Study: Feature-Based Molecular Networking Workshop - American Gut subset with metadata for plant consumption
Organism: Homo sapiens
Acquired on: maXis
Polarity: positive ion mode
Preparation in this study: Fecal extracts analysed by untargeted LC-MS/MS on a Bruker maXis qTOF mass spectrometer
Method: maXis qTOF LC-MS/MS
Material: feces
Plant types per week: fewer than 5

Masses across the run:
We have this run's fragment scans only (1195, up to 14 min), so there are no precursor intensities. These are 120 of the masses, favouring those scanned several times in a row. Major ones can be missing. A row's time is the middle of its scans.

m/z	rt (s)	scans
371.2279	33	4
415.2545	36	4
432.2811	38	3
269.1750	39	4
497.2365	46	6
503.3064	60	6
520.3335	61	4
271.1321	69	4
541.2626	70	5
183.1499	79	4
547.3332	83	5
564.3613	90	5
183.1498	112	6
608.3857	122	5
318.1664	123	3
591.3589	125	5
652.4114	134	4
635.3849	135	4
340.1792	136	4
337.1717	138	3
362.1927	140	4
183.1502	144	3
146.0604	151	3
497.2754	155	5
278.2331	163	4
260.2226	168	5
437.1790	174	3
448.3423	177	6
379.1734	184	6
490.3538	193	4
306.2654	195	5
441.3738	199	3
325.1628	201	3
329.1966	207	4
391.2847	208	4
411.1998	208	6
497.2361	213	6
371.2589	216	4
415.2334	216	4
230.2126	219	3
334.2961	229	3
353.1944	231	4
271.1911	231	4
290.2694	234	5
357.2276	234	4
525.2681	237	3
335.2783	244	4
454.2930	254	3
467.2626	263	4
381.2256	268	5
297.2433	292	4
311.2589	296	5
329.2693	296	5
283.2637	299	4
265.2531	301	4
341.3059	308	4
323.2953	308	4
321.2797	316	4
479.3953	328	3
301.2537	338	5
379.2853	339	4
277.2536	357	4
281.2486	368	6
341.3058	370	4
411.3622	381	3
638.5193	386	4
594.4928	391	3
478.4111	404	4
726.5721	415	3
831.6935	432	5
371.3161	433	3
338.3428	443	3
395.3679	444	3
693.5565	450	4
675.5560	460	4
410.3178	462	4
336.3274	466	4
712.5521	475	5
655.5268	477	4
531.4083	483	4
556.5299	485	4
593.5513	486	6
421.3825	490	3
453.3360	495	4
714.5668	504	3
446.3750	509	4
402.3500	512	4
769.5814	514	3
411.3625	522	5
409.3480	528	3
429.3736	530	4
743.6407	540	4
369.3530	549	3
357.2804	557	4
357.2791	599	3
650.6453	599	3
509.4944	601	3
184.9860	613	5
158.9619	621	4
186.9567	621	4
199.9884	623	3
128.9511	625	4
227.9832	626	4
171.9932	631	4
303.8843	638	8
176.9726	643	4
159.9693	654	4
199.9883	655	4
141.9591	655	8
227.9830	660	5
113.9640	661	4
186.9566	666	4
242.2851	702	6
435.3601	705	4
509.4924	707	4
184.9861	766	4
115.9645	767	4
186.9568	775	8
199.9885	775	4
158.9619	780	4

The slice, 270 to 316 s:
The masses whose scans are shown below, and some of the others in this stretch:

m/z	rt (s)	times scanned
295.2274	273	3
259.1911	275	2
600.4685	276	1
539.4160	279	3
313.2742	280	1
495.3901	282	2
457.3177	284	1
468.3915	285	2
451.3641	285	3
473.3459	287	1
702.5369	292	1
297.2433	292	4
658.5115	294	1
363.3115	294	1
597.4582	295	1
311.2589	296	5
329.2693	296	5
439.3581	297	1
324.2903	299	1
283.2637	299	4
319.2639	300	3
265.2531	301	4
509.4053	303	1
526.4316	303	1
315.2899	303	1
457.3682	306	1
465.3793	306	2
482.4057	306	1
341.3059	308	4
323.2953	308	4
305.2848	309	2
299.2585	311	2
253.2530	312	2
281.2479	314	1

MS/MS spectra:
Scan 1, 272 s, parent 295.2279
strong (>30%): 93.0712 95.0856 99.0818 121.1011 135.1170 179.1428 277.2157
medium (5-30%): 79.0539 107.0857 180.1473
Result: [M+H]+ of C18H30O3. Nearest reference: FA 18:3;O; the fit is partial. Class: fatty acid.
Peak formulas, by exact mass: 79.0539: C6H7+; 93.0712: C7H9+; 95.0856: C7H11+; 99.0818: C6H11O+; 107.0857: C8H11+; 121.1011: C9H13+; 135.1170: C10H15+; 179.1428: C12H19O+; 277.2157: C18H29O2+ loss of H2O

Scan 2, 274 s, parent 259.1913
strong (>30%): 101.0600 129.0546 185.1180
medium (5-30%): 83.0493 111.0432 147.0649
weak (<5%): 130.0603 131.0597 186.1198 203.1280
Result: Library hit: dibutyladipate; C14H26O4; [M+H]+; CCCCOC(=O)CCCCC(=O)OCCCC.
Peak formulas, by exact mass: 83.0493: C5H7O+; 101.0600: C5H9O2+ (piece *C(=O)OCCCC); 111.0432: C6H7O2+; 129.0546: C6H9O3+; 147.0649: C6H11O4+; 185.1180: C10H17O3+ (piece *C(=O)CCCCC(=O)OCCCC); 203.1280: C10H19O4+ (piece *OC(=O)CCCCC(=O)OCCCC)

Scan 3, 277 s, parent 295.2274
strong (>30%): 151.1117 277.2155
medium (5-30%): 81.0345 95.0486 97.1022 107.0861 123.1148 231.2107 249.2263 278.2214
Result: The ion is C18H31O3+. Confidence 1.00.
Peak formulas, by exact mass: 81.0345: C5H5O+; 95.0486: C6H7O+; 97.1022: C7H13+; 107.0861: C8H11+; 151.1117: C10H15O+; 231.2107: C17H27+ loss of CH2O2 + H2O; 277.2155: C18H29O2+ loss of H2O

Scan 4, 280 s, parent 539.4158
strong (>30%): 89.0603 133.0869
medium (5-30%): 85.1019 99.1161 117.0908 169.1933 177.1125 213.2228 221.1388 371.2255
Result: Likely formula C28H58O9 ([M+H]+, ion C28H59O9+). Confidence 0.88. Likely class: Organooxygen compounds.
Peak formulas, by exact mass: 85.1019: C6H13+; 89.0603: C4H9O2+; 99.1161: C7H15+; 117.0908: C6H13O2+; 133.0869: C6H13O3+; 177.1125: C8H17O4+; 213.2228: C14H29O+; 221.1388: C10H21O5+
Possible structures for C28H58O9 [M+H]+ (probability): Octaethylene glycol monododecyl ether, CCCCCCCCCCCCOCCOCCOCCOCCOCCOCCOCCOCCO: 47%; CC(C)CC(C)CC(CC(C)C)OCCOCCOCCOCCOCCOCCOCCOCCO: 5%; something else: 48%

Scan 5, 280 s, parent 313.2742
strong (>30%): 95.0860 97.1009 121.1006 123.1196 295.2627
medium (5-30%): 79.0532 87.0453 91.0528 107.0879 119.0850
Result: The ion is C19H37O3+. Confidence 0.93.
Peak formulas, by exact mass: 87.0453: C4H7O2+; 95.0860: C7H11+; 97.1009: C7H13+; 119.0850: C9H11+; 121.1006: C9H13+; 295.2627: C19H35O2+ loss of H2O

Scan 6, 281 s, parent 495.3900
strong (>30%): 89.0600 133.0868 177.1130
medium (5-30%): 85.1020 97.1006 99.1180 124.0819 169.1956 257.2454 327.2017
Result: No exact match. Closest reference: Laureth-5, CCCCCCCCCCCCOCCOCCOCCOCCOCCO ([M+H]+ 407.3367), shifted by +88.0524 (+C4H8O2). So [M+H]+ of C26H54O8. Treat the relationship as a lead only.
Peak formulas, by exact mass: 85.1020: C6H13+; 89.0600: C4H9O2+; 97.1006: C7H13+; 99.1180: C7H15+; 133.0868: C6H13O3+; 169.1956: C12H25+; 177.1130: C8H17O4+; 327.2017: C14H31O8+

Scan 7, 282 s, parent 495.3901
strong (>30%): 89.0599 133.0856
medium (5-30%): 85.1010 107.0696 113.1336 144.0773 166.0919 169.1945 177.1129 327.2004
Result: Likely formula C26H54O8 ([M+H]+, ion C26H55O8+). Confidence 0.96. Likely class: Organooxygen compounds.
Peak formulas, by exact mass: 85.1010: C6H13+; 89.0599: C4H9O2+; 107.0696: C4H11O3+; 113.1336: C8H17+; 133.0856: C6H13O3+; 169.1945: C12H25+; 177.1129: C8H17O4+; 327.2004: C14H31O8+
Possible structures for C26H54O8 [M+H]+ (probability): Dodecylheptaglycol, CCCCCCCCCCCCOCCOCCOCCOCCOCCOCCOCCO: 49%; something else: 51%

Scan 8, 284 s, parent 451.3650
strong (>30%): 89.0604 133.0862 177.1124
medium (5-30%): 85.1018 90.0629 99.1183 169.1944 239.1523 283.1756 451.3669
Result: The ion is C24H51O7+. Confidence 1.00. Likely class: Organooxygen compounds.
Peak formulas, by exact mass: 85.1018: C6H13+; 99.1183: C7H15+; 169.1944: C12H25+; 283.1756: C12H27O7+; 451.3669: C24H51O7+ precursor

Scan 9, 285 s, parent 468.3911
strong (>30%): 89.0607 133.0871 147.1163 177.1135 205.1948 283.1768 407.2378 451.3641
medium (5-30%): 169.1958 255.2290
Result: Tentatively Hexaethylene glycol monododecyl ether, CCCCCCCCCCCCOCCOCCOCCOCCOCCOCCO or a related isomer (C24H50O7, [M+NH4]+). Confidence 0.65. Likely class: Organooxygen compounds. A better scan would help confirm this.
Peak formulas, by exact mass: 147.1163: C11H15+; 169.1958: C12H25+; 205.1948: C15H25+; 283.1768: C12H27O7+; 451.3641: C24H51O7+ loss of NH3

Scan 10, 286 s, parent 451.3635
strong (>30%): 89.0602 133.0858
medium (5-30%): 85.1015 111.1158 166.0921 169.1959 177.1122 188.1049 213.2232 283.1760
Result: Appears at about the same time as scan 9, and the two masses fit one molecule, C24H50O7, as [M+NH4]+ there and [M+H]+ here. So this ion is probably C24H51O7+.
Peak formulas, by exact mass: 85.1015: C6H13+; 169.1959: C12H25+; 213.2232: C14H29O+; 283.1760: C12H27O7+
Possible structures for C24H50O7 [M+H]+ (probability): Hexaethylene glycol monododecyl ether, CCCCCCCCCCCCOCCOCCOCCOCCOCCOCCO: 46%; something else: 54%

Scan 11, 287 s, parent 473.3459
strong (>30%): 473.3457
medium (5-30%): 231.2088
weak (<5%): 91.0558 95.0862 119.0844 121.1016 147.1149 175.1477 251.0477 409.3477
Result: Appears at about the same time as scan 9, and together they fit one molecule, C24H50O7, as [M+NH4]+ there and [M+Na]+ here. That would make the ion C24H50NaO7+.
Peak formulas, by exact mass: 95.0862: C7H11+; 121.1016: C9H13+; 175.1477: C13H19+; 473.3457: C24H50NaO7+ precursor

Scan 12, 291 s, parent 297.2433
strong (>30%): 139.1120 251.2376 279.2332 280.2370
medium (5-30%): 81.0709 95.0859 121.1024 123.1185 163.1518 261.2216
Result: Likely formula C18H32O3 ([M+H]+, ion C18H33O3+). Confidence 0.87.
Peak formulas, by exact mass: 81.0709: C6H9+; 95.0859: C7H11+; 121.1024: C9H13+; 139.1120: C9H15O+; 251.2376: C17H31O+ loss of CH2O2; 261.2216: C18H29O+ loss of 2 H2O; 279.2332: C18H31O2+ loss of H2O

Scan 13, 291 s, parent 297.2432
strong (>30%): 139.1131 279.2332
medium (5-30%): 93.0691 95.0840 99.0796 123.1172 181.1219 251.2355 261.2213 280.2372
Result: Likely formula C18H32O3 ([M+H]+, ion C18H33O3+). Confidence 0.86.
Peak formulas, by exact mass: 93.0691: C7H9+; 99.0796: C6H11O+; 123.1172: C9H15+; 139.1131: C9H15O+; 181.1219: C11H17O2+; 261.2213: C18H29O+ loss of 2 H2O; 279.2332: C18H31O2+ loss of H2O

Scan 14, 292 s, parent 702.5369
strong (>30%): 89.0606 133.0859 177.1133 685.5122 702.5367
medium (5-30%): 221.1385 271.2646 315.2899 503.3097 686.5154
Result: Tentatively CCCCCCCCCCCCCOCCOCCOCCOCCOCCOCCOCCOCCOCCOCCOCCO or a related isomer (C35H72O12, [M+NH4]+). Confidence 0.52.
Peak formulas, by exact mass: 89.0606: C4H9O2+; 133.0859: C6H13O3+; 177.1133: C8H17O4+; 221.1385: C10H21O5+; 271.2646: C17H35O2+; 315.2899: C19H39O3+; 503.3097: C22H47O12+; 685.5122: C35H73O12+ loss of NH3; 702.5367: C35H76NO12+ precursor
Possible structures for C35H72O12 [M+NH4]+ (probability): CCCCCCCCCCCCCOCCOCCOCCOCCOCCOCCOCCOCCOCCOCCOCCO: 41%; CC(C)CCCCCCCCCCOCCOCCOCCOCCOCCOCCOCCOCCOCCOCCOCCO: 7%; something else: 52%

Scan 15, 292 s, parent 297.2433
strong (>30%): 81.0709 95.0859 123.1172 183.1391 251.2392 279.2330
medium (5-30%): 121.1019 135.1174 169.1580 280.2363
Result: The ion is C18H33O3+. Confidence 1.00.
Peak formulas, by exact mass: 81.0709: C6H9+; 95.0859: C7H11+; 121.1019: C9H13+; 123.1172: C9H15+; 135.1174: C10H15+; 169.1580: C11H21O+; 183.1391: C11H19O2+; 251.2392: C17H31O+ loss of CH2O2; 279.2330: C18H31O2+ loss of H2O

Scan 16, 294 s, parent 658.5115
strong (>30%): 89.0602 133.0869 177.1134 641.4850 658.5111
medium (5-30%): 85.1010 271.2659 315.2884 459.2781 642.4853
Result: Tentatively C13-Alcohol-10-ethoxylate, CCCCCCCCCCCCCOCCOCCOCCOCCOCCOCCOCCOCCOCCOCCO or a related isomer (C33H68O11, [M+NH4]+). Confidence 0.52. Likely class: Organooxygen compounds.
Peak formulas, by exact mass: 85.1010: C6H13+; 89.0602: C4H9O2+; 133.0869: C6H13O3+; 177.1134: C8H17O4+; 271.2659: C17H35O2+; 315.2884: C19H39O3+; 459.2781: C20H43O11+; 641.4850: C33H69O11+ loss of NH3; 658.5111: C33H72NO11+ precursor
Possible structures for C33H68O11 [M+NH4]+ (probability): C13-Alcohol-10-ethoxylate, CCCCCCCCCCCCCOCCOCCOCCOCCOCCOCCOCCOCCOCCOCCO: 40%; CC(C)CCCCCCCCCCOCCOCCOCCOCCOCCOCCOCCOCCOCCOCCO: 7%; something else: 53%

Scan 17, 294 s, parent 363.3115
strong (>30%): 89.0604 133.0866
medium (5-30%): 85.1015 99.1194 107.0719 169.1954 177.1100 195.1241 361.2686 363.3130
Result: Tentatively 3,6,9,12-Tetraoxatetracosan-1-ol, CCCCCCCCCCCCOCCOCCOCCOCCO or a related isomer (C20H42O5, [M+H]+). Confidence 0.54. Likely class: Organooxygen compounds.
Peak formulas, by exact mass: 85.1015: C6H13+; 169.1954: C12H25+; 195.1241: C8H19O5+; 363.3130: C20H43O5+ precursor
Possible structures for C20H42O5 [M+H]+ (probability): 3,6,9,12-Tetraoxatetracosan-1-ol, CCCCCCCCCCCCOCCOCCOCCOCCO: 38%; something else: 62%

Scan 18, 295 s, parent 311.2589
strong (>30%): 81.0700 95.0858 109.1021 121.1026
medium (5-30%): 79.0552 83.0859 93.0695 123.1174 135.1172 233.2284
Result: The ion is C19H35O3+. Confidence 1.00. Likely class: Fatty Acyls.
Peak formulas, by exact mass: 79.0552: C6H7+; 81.0700: C6H9+; 83.0859: C6H11+; 93.0695: C7H9+; 95.0858: C7H11+; 109.1021: C8H13+; 121.1026: C9H13+; 123.1174: C9H15+; 135.1172: C10H15+; 233.2284: C17H29+ loss of C2H6O3

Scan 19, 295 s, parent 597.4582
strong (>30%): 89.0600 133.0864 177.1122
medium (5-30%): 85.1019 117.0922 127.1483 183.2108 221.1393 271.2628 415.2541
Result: Likely formula C31H64O10 ([M+H]+, ion C31H65O10+). Confidence 0.82.
Peak formulas, by exact mass: 85.1019: C6H13+; 89.0600: C4H9O2+; 117.0922: C6H13O2+; 127.1483: C9H19+; 133.0864: C6H13O3+; 177.1122: C8H17O4+; 183.2108: C13H27+; 221.1393: C10H21O5+; 271.2628: C17H35O2+; 415.2541: C18H39O10+
Possible structures for C31H64O10 [M+H]+ (probability): CCCCCCCCCCCCCOCCOCCOCCOCCOCCOCCOCCOCCOCCO: 29%; CCCCCCCCCCC(C)COCCOCCOCCOCCOCCOCCOCCOCCOCCO: 4%; CC(C)CCCCCCCCCCOCCOCCOCCOCCOCCOCCOCCOCCOCCO: 4%; CCCCCCCC(CCCCC)OCCOCCOCCOCCOCCOCCOCCOCCOCCO: 3%; something else: 60%

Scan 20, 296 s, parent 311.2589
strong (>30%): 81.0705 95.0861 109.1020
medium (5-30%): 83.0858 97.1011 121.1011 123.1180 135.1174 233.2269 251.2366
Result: The ion is C19H35O3+. Confidence 1.00. Likely class: Fatty Acyls.
Peak formulas, by exact mass: 81.0705: C6H9+; 83.0858: C6H11+; 95.0861: C7H11+; 97.1011: C7H13+; 109.1020: C8H13+; 121.1011: C9H13+; 123.1180: C9H15+; 135.1174: C10H15+; 233.2269: C17H29+ loss of C2H6O3; 251.2366: C17H31O+ loss of C2H4O2

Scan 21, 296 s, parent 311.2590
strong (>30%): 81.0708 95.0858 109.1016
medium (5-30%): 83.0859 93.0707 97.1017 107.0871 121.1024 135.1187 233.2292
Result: The ion is C19H35O3+. Confidence 1.00. Likely class: Fatty Acyls.
Peak formulas, by exact mass: 81.0708: C6H9+; 83.0859: C6H11+; 93.0707: C7H9+; 95.0858: C7H11+; 97.1017: C7H13+; 109.1016: C8H13+; 121.1024: C9H13+

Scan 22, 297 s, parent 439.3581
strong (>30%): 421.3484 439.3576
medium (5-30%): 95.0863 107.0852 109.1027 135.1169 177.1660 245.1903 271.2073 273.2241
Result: The ion is C30H47O2+. Confidence 0.99.
Peak formulas, by exact mass: 95.0863: C7H11+; 107.0852: C8H11+; 135.1169: C10H15+; 245.1903: C17H25O+; 271.2073: C19H27O+; 421.3484: C30H45O+ loss of H2O

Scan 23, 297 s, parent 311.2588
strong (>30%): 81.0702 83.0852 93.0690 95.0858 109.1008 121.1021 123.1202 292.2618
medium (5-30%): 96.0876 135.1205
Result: The ion is C19H35O3+. Another ion of the same compound would help confirm this. Confidence 0.96.
Peak formulas, by exact mass: 81.0702: C6H9+; 83.0852: C6H11+; 93.0690: C7H9+; 95.0858: C7H11+; 109.1008: C8H13+; 121.1021: C9H13+

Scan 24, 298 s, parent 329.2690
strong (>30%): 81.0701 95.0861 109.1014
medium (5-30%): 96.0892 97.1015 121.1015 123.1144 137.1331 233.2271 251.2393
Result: Tentatively Avocadene 1-acetate, C=CCCCCCCCCCCCC(O)CC(O)COC(C)=O or a related isomer (C19H36O4, [M+H]+). Confidence 0.65. Likely class: Fatty Acyls.
Peak formulas, by exact mass: 81.0701: C6H9+; 95.0861: C7H11+; 97.1015: C7H13+; 109.1014: C8H13+; 121.1015: C9H13+; 137.1331: C10H17+; 233.2271: C17H29+; 251.2393: C17H31O+ loss of C2H6O3

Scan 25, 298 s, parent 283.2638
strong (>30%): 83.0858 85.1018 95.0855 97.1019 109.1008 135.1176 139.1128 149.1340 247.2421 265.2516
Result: The ion is C18H35O2+. Confidence 1.00.
Peak formulas, by exact mass: 83.0858: C6H11+; 85.1018: C6H13+; 95.0855: C7H11+; 97.1019: C7H13+; 109.1008: C8H13+; 135.1176: C10H15+; 139.1128: C9H15O+; 149.1340: C11H17+; 247.2421: C18H31+ loss of 2 H2O; 265.2516: C18H33O+ loss of H2O

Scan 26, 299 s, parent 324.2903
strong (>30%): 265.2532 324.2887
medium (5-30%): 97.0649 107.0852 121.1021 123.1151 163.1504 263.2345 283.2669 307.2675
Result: The ion is C20H38NO2+.

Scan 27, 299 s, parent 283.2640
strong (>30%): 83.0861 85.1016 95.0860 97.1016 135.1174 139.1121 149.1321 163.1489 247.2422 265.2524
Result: The ion is C18H35O2+. Confidence 1.00.
Peak formulas, by exact mass: 83.0861: C6H11+; 85.1016: C6H13+; 95.0860: C7H11+; 97.1016: C7H13+; 135.1174: C10H15+; 139.1121: C9H15O+; 149.1321: C11H17+; 247.2422: C18H31+ loss of 2 H2O; 265.2524: C18H33O+ loss of H2O

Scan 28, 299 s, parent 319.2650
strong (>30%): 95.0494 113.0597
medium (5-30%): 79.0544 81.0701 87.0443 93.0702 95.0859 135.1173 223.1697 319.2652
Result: The ion is C21H35O2+. Confidence 1.00.
Peak formulas, by exact mass: 79.0544: C6H7+; 81.0701: C6H9+; 87.0443: C4H7O2+; 93.0702: C7H9+; 95.0494: C6H7O+; 95.0859: C7H11+; 113.0597: C6H9O2+; 135.1173: C10H15+; 223.1697: C14H23O2+ loss of C7H12; 319.2652: C21H35O2+ precursor

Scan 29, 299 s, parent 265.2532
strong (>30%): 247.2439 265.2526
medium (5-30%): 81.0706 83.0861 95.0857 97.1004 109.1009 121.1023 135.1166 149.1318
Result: The ion is C18H33O+. Confidence 1.00. Likely class: Fatty Acyls.
Peak formulas, by exact mass: 81.0706: C6H9+; 83.0861: C6H11+; 95.0857: C7H11+; 97.1004: C7H13+; 109.1009: C8H13+; 121.1023: C9H13+; 135.1166: C10H15+; 149.1318: C11H17+; 247.2439: C18H31+ loss of H2O; 265.2526: C18H33O+ precursor

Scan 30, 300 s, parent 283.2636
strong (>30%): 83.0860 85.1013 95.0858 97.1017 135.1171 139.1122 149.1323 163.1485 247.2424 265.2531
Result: The ion is C18H35O2+. Confidence 1.00.
Peak formulas, by exact mass: 83.0860: C6H11+; 85.1013: C6H13+; 95.0858: C7H11+; 97.1017: C7H13+; 135.1171: C10H15+; 139.1122: C9H15O+; 149.1323: C11H17+; 247.2424: C18H31+ loss of 2 H2O; 265.2531: C18H33O+ loss of H2O

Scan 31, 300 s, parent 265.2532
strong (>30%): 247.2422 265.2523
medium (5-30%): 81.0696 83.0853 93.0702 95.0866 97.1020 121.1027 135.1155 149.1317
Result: The ion is C18H33O+. Confidence 1.00. Likely class: Fatty Acyls.
Peak formulas, by exact mass: 81.0696: C6H9+; 83.0853: C6H11+; 93.0702: C7H9+; 95.0866: C7H11+; 97.1020: C7H13+; 149.1317: C11H17+; 247.2422: C18H31+ loss of H2O; 265.2523: C18H33O+ precursor

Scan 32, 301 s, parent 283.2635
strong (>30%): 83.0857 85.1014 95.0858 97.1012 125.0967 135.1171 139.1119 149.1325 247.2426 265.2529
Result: The ion is C18H35O2+. Confidence 1.00.
Peak formulas, by exact mass: 83.0857: C6H11+; 85.1014: C6H13+; 95.0858: C7H11+; 97.1012: C7H13+; 125.0967: C8H13O+; 135.1171: C10H15+; 139.1119: C9H15O+; 149.1325: C11H17+; 247.2426: C18H31+ loss of 2 H2O; 265.2529: C18H33O+ loss of H2O

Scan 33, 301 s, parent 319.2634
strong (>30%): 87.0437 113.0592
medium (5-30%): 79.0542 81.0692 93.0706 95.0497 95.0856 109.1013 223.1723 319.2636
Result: The ion is C21H35O2+. Confidence 1.00.
Peak formulas, by exact mass: 79.0542: C6H7+; 81.0692: C6H9+; 87.0437: C4H7O2+; 93.0706: C7H9+; 95.0497: C6H7O+; 95.0856: C7H11+; 109.1013: C8H13+; 113.0592: C6H9O2+; 319.2636: C21H35O2+ precursor

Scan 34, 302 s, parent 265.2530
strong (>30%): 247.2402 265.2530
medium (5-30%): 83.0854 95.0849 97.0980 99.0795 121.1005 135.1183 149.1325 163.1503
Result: The ion is C18H33O+. A better scan would help confirm this.

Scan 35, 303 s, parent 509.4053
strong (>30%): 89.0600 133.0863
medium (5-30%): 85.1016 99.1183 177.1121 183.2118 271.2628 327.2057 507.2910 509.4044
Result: Likely formula C27H56O8 ([M+H]+, ion C27H57O8+). Confidence 0.97. Likely class: Organooxygen compounds.
Peak formulas, by exact mass: 85.1016: C6H13+; 99.1183: C7H15+; 183.2118: C13H27+; 271.2628: C17H35O2+; 509.4044: C27H57O8+ precursor
Possible structures for C27H56O8 [M+H]+ (probability): CCCCCCCCCCCCCOCCOCCOCCOCCOCCOCCOCCO: 13%; CC(C)CCCCCCCCCCOCCOCCOCCOCCOCCOCCOCCO: 9%; something else: 78%

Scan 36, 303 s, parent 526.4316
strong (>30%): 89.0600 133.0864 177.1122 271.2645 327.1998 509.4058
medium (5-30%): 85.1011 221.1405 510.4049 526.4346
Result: Appears at about the same time as scan 35, and the two masses fit one molecule, C27H56O8, as [M+H]+ there and [M+NH4]+ here. The ion is then C27H60NO8+.
Peak formulas, by exact mass: 85.1011: C6H13+; 271.2645: C17H35O2+; 327.1998: C14H31O8+; 509.4058: C27H57O8+ loss of NH3; 510.4049: C26H56NO8+ loss of CH4; 526.4346: C27H60NO8+ precursor

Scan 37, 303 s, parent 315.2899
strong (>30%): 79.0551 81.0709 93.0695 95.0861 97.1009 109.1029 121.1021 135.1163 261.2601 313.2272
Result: Likely formula C19H38O3 ([M+H]+, ion C19H39O3+). Confidence 0.89.
Peak formulas, by exact mass: 79.0551: C6H7+; 81.0709: C6H9+; 93.0695: C7H9+; 95.0861: C7H11+; 97.1009: C7H13+; 121.1021: C9H13+; 135.1163: C10H15+; 261.2601: C19H33+ loss of 3 H2O

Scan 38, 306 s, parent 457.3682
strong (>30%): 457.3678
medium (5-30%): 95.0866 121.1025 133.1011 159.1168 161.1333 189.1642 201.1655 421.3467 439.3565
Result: The ion is C30H49O3+. Confidence 1.00.
Peak formulas, by exact mass: 95.0866: C7H11+; 121.1025: C9H13+; 133.1011: C10H13+; 159.1168: C12H15+; 161.1333: C12H17+; 189.1642: C14H21+; 201.1655: C15H21+; 421.3467: C30H45O+ loss of 2 H2O; 439.3565: C30H47O2+ loss of H2O; 457.3678: C30H49O3+ precursor

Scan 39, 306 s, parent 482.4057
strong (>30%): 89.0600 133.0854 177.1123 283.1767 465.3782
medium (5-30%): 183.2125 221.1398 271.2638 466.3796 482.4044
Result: Likely formula C25H52O7 ([M+NH4]+, ion C25H56NO7+). Confidence 0.88.
Peak formulas, by exact mass: 183.2125: C13H27+; 283.1767: C12H27O7+; 465.3782: C25H53O7+ loss of NH3; 482.4044: C25H56NO7+ precursor
Possible structures for C25H52O7 [M+NH4]+ (probability): CCCCCCCCCCCCCOCCOCCOCCOCCOCCOCCO: 33%; CC(C)CCCCCCCCCCOCCOCCOCCOCCOCCOCCO: 15%; something else: 52%

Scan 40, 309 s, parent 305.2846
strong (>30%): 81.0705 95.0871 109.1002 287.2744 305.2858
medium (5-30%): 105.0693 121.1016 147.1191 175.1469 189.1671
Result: The ion is C21H37O+. A better scan would help confirm this.

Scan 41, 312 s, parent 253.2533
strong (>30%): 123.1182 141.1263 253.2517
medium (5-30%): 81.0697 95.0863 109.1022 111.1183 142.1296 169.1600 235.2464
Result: Likely formula C17H32O ([M+H]+, ion C17H33O+). Confidence 0.88.
Peak formulas, by exact mass: 81.0697: C6H9+; 95.0863: C7H11+; 109.1022: C8H13+; 123.1182: C9H15+; 169.1600: C11H21O+ loss of C6H12; 253.2517: C17H33O+ precursor

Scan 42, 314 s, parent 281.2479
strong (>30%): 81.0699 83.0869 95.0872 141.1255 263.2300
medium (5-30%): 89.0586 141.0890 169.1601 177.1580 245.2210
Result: The ion is C18H33O2+. Some main peaks are unassigned, so the spectrum may be mixed.

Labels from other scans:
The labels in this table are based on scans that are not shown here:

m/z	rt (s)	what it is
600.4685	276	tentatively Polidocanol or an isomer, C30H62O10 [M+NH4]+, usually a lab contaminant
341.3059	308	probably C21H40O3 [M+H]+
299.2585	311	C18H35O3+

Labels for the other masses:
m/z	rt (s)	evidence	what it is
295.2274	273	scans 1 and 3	tentatively FA 18:3;O or an isomer, C18H30O3 [M+H]+
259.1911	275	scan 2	putatively dibutyladipate, C14H26O4 [M+H]+, usually a lab contaminant
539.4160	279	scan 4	probably C28H58O9 [M+H]+
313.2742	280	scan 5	C19H37O3+
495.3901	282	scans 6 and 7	probably C26H54O8 [M+H]+
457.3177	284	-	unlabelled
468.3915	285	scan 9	tentatively Hexaethylene glycol monododecyl ether or an isomer, C24H50O7 [M+NH4]+, usually a lab contaminant
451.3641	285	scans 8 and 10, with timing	probably [M+H]+ of the molecule that gives 468.3915 (tentatively Hexaethylene glycol monododecyl ether or an isomer), usually a lab contaminant
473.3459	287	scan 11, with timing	probably [M+Na]+ of the molecule that gives 468.3915 (tentatively Hexaethylene glycol monododecyl ether or an isomer), usually a lab contaminant
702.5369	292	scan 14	tentatively CCCCCCCCCCCCCOCCOCCOCCOCCOCCOCCOCCOCCOCCOCCOCCO or an isomer, C35H72O12 [M+NH4]+, usually a lab contaminant
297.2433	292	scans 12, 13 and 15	probably C18H32O3 [M+H]+
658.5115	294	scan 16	tentatively C13-Alcohol-10-ethoxylate or an isomer, C33H68O11 [M+NH4]+, usually a lab contaminant
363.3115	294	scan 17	tentatively 3,6,9,12-Tetraoxatetracosan-1-ol or an isomer, C20H42O5 [M+H]+, usually a lab contaminant
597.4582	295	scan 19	probably C31H64O10 [M+H]+
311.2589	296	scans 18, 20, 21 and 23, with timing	probably [M+H-H2O]+ of the molecule that gives 329.2693 (tentatively Avocadene 1-acetate or an isomer)
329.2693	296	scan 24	tentatively Avocadene 1-acetate or an isomer, C19H36O4 [M+H]+
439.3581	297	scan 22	C30H47O2+
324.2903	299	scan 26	probably C20H38NO2+
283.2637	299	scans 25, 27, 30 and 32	C18H35O2+
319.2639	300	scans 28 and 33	C21H35O2+
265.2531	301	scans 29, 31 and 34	C18H33O+
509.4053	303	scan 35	probably C27H56O8 [M+H]+
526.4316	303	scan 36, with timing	probably [M+NH4]+ of the molecule that gives 509.4053 (C27H56O8)
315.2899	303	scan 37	probably C19H38O3 [M+H]+
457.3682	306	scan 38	C30H49O3+
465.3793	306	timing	probably [M+H]+ of the molecule that gives 482.4057 (C25H52O7)
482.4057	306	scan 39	probably C25H52O7 [M+NH4]+
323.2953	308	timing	probably [M+H-H2O]+ of the molecule that gives 341.3059 (C21H40O3)
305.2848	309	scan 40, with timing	probably [M+H-2H2O]+ of the molecule that gives 341.3059 (C21H40O3)
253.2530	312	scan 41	probably C17H32O [M+H]+
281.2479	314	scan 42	probably C18H33O2+ (the spectrum may be mixed)

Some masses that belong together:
- At 285 s, 3 masses probably come from one molecule, tentatively Hexaethylene glycol monododecyl ether or an isomer (C24H50O7), usually a lab contaminant: 468.3915 [M+NH4]+, 451.3641 [M+H]+ and 473.3459 [M+Na]+.
- At 296 s, 2 masses probably come from one molecule, tentatively Avocadene 1-acetate or an isomer (C19H36O4): 329.2693 [M+H]+ and 311.2589 [M+H-H2O]+.
- At 303 s, 2 masses probably come from one molecule, C27H56O8: 509.4053 [M+H]+ and 526.4316 [M+NH4]+.
- At 306 s, 2 masses probably come from one molecule, C25H52O7: 482.4057 [M+NH4]+ and 465.3793 [M+H]+.
- At 308 s, 3 masses probably come from one molecule, C21H40O3: 341.3059 [M+H]+, 323.2953 [M+H-H2O]+ and 305.2848 [M+H-2H2O]+.